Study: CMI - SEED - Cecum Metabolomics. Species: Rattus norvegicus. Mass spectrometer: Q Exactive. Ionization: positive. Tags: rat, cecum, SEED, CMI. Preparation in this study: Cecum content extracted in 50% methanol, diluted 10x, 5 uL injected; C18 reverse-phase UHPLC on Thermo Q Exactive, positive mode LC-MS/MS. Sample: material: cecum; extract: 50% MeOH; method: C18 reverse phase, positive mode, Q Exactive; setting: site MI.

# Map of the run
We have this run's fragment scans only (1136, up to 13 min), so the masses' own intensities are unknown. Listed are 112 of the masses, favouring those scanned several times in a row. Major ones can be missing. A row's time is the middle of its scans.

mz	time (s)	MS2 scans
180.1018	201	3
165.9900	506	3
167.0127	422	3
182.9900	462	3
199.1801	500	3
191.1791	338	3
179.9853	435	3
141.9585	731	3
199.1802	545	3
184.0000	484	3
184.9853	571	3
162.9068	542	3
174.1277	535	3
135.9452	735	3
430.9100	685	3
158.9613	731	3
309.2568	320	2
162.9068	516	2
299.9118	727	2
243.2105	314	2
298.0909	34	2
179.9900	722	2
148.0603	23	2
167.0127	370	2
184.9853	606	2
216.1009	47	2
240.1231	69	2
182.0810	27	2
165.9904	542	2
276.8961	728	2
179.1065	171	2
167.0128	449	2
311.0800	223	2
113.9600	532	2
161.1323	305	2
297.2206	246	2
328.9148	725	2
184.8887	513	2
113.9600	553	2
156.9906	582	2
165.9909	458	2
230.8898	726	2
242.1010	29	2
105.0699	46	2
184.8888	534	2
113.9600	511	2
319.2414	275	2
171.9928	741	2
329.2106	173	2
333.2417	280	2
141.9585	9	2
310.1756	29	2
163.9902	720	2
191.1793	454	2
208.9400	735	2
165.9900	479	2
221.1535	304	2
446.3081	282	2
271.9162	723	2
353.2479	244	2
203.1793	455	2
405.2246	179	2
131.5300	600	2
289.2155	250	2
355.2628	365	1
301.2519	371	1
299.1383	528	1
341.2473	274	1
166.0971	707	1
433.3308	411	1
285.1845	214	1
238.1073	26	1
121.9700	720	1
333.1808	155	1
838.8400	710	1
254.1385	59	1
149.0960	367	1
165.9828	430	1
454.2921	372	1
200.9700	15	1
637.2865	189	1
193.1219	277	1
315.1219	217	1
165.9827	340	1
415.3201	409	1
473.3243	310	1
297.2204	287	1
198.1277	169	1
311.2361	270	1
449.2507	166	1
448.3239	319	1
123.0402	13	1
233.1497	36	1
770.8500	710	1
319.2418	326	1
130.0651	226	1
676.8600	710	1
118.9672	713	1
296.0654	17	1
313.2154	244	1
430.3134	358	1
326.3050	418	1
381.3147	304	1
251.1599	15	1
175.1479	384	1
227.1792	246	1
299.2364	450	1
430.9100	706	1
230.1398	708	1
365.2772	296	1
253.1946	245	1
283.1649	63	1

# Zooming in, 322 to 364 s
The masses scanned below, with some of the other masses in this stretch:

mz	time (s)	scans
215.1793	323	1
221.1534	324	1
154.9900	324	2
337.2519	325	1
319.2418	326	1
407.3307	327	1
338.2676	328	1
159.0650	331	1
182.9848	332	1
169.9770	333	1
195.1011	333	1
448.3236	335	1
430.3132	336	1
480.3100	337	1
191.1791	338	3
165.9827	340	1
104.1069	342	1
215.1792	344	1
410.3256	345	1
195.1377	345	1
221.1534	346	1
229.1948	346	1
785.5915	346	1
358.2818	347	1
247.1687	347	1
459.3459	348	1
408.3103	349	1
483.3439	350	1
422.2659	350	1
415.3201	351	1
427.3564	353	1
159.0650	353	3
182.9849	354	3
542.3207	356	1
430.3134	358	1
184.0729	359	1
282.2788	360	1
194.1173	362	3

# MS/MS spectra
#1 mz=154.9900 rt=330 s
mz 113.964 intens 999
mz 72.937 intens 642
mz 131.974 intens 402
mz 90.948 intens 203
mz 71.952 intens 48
Reads as inorganic or metal-containing ion. (p = 0.80)

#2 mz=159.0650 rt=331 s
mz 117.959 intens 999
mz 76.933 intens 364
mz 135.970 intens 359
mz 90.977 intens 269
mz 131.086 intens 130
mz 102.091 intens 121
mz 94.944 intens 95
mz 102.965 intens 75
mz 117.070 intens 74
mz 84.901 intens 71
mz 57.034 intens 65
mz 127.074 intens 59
Reads as inorganic or metal-containing ion. This scan alone may not settle the call. (p = 0.78)

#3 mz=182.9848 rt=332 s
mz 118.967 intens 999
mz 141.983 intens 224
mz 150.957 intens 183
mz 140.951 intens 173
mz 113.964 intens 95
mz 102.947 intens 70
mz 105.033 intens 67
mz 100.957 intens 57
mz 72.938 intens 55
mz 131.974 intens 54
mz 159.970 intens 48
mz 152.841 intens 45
Reads as inorganic or metal-containing ion. (p = 0.80)

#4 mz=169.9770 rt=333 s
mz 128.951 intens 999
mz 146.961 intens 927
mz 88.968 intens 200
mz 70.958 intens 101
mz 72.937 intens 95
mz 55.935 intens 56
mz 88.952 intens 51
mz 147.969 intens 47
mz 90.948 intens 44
Reads as inorganic or metal-containing ion. (p = 0.80)

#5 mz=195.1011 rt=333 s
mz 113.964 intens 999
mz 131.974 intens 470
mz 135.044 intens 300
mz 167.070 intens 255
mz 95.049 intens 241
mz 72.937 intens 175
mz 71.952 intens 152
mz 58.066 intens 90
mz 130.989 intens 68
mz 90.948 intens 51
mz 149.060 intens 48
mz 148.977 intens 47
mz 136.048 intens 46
Likely formula C11H14O3 ([M+H]+, ion C11H15O3+). Some main peaks are unassigned, so the spectrum may be mixed.

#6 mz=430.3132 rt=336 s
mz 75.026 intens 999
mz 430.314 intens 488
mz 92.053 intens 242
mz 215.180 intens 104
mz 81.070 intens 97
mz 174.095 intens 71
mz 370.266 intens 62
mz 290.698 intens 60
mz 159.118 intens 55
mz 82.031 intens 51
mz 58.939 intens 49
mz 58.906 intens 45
Likely formula C27H47NO3S ([M+H-2H2O]+, ion C27H44NOS+). This scan alone may not settle the call. (p = 0.76).
Fragment ions: 75.026 C3H7S+; 81.070 C6H9+; 92.053 C3H10NS+; 174.095 C8H16NOS+; 215.180 C16H23+; 430.314 precursor
Structure candidates for C27H47NO3S [M+H-2H2O]+, most likely first: CSCCNC(=O)CCC(C)C1CCC2C3C(O)CC4CC(O)CCC4(C)C3CCC12C: 17%; CSCCNC(=O)CCC(C)C1CCC2C3CC(O)C4CC(O)CCC4(C)C3CCC12C (in silico): 8%; CSCCNC(=O)CCC(C)C1CCC2C3CCC4CC(O)CCC4(C)C3CC(O)C12C: 3%; not listed: 72%

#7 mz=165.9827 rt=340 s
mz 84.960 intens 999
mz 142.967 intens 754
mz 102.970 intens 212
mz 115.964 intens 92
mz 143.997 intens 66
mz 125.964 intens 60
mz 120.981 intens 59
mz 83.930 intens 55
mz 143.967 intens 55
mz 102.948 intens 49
Reads as inorganic or metal-containing ion. (p = 0.80)

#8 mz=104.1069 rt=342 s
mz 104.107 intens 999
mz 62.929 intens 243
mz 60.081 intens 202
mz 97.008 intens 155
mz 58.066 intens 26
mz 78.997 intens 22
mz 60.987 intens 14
The ion is C5H14NO+. Possibly formed in the source.

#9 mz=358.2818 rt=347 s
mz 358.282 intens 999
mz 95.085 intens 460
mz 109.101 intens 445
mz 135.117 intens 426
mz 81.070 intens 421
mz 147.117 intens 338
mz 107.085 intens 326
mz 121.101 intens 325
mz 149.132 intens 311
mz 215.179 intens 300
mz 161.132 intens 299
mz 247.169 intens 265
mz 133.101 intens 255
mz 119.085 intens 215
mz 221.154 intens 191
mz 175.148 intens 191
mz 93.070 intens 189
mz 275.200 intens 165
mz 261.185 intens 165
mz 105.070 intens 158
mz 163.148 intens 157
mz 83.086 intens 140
Fragments with one fitting formula: 163.148 C12H19+, 161.132 C12H17+, 149.132 C11H17+, 147.117 C11H15+, 135.117 C10H15+, 133.101 C10H13+, 121.101 C9H13+, 119.085 C9H11+, 109.101 C8H13+, 107.085 C8H11+, 105.070 C8H9+, 95.085 C7H11+, 93.070 C7H9+, 83.086 C6H11+, 81.070 C6H9+. Formula: undetermined. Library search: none.

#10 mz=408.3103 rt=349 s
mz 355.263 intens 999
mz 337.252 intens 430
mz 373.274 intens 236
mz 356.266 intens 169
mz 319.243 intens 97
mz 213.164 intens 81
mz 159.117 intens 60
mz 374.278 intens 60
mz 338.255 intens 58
[M+NH4]+ of C24H38O4; a weak lead is 7alpha-hydroxy-3-oxo-5beta-cholan-24-oate, CC(CCC(=O)O)C1CCC2C3C(O)CC4CC(=O)CCC4(C)C3CCC12C or something close to it. (p = 0.68). Class: Steroids and steroid derivatives.
Fragment ions: 159.117 C12H15+; 213.164 C16H21+; 319.243 C24H31+; 337.252 C24H33O+; 355.263 C24H35O2+ loss of 2 H2O + NH3; 373.274 C24H37O3+ loss of H2O + NH3

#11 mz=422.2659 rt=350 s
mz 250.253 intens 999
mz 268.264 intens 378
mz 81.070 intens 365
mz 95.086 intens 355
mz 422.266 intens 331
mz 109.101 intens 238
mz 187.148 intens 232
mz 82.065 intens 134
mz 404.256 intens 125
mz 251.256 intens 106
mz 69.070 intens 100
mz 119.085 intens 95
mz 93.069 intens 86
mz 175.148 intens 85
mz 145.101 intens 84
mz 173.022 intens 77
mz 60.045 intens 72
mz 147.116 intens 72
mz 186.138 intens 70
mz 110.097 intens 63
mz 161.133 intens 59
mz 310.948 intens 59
Tentative composition C20H41NO6P+. (p = 0.69).
Fragment ions: 60.045 C2H6NO+; 69.070 C5H9+; 81.070 C6H9+; 82.065 C5H8N+; 93.069 C7H9+; 95.086 C7H11+; 109.101 C8H13+; 110.097 C7H12N+; 119.085 C9H11+; 145.101 C11H13+; 147.116 C11H15+; 161.133 C12H17+; 173.022 C3H10O6P+; 175.148 C13H19+; 187.148 C14H19+; 250.253 C17H32N+; 268.264 C17H34NO+; 404.256 C20H39NO5P+ loss of H2O; 422.266 precursor

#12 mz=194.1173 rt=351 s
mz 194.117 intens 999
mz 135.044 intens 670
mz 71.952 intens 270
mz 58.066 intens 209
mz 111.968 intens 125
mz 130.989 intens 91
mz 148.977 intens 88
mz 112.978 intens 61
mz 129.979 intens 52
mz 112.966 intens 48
Likely formula C11H16NO2 ([M]+, ion C11H16NO2+). (p = 0.80).
Fragment ions: 58.066 C3H8N+; 135.044 C8H7O2+ loss of C3H9N; 194.117 precursor
Structure candidates for C11H16NO2 [M]+, most likely first: (4-carboxyphenyl)methyl-trimethylazanium, C[N+](C)(C)Cc1ccc(C(=O)O)cc1: 48%; (3-carboxyphenyl)methyl-trimethylazanium, C[N+](C)(C)Cc1cccc(C(=O)O)c1: 3%; not listed: 49%

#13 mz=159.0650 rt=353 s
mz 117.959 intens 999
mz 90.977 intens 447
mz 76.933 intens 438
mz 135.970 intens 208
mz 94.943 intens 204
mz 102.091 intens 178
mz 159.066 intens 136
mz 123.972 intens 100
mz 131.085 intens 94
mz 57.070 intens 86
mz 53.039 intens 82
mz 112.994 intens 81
Reads as inorganic or metal-containing ion. This scan alone may not settle the call. (p = 0.78)

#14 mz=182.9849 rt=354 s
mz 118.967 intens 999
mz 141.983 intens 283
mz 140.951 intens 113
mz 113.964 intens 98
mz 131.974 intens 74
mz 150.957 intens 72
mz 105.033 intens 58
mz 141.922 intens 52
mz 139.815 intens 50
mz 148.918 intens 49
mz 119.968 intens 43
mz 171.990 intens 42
Reads as inorganic or metal-containing ion. (p = 0.80)

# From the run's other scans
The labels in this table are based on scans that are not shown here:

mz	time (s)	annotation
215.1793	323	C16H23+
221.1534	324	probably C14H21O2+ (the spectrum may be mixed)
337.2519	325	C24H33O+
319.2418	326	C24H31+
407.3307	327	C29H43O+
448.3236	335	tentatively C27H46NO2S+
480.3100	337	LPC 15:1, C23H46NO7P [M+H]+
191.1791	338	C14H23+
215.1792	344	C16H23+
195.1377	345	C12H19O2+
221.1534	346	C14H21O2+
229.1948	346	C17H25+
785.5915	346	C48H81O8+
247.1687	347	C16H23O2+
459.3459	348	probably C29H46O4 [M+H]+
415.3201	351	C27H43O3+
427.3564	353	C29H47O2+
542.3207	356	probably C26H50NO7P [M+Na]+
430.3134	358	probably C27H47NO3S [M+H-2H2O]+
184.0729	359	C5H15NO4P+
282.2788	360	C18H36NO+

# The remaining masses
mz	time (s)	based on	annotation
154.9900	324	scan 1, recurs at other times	probably an inorganic or metal-containing ion (perhaps background, or a peak's tail)
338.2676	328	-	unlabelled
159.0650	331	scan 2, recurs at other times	probably an inorganic or metal-containing ion (perhaps background, or a peak's tail)
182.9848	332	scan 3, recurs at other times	probably an inorganic or metal-containing ion (perhaps background, or a peak's tail)
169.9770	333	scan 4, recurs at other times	probably an inorganic or metal-containing ion (perhaps background, or a peak's tail)
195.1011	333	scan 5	probably C11H14O3 [M+H]+ (the spectrum may be mixed)
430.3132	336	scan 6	probably C27H47NO3S [M+H-2H2O]+
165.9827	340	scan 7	probably an inorganic or metal-containing ion
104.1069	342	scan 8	probably C5H14NO+
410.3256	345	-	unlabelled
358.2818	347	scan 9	unlabelled
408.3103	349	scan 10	tentatively 7alpha-hydroxy-3-oxo-5beta-cholan-24-oate or an isomer, C24H38O4 [M+NH4]+
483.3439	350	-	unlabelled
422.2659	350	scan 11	tentatively C20H41NO6P+
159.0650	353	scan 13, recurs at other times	probably an inorganic or metal-containing ion (perhaps background, or a peak's tail)
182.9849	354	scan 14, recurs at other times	probably an inorganic or metal-containing ion (perhaps background, or a peak's tail)
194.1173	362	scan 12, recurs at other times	probably C11H16NO2 [M]+ (perhaps background, or a peak's tail)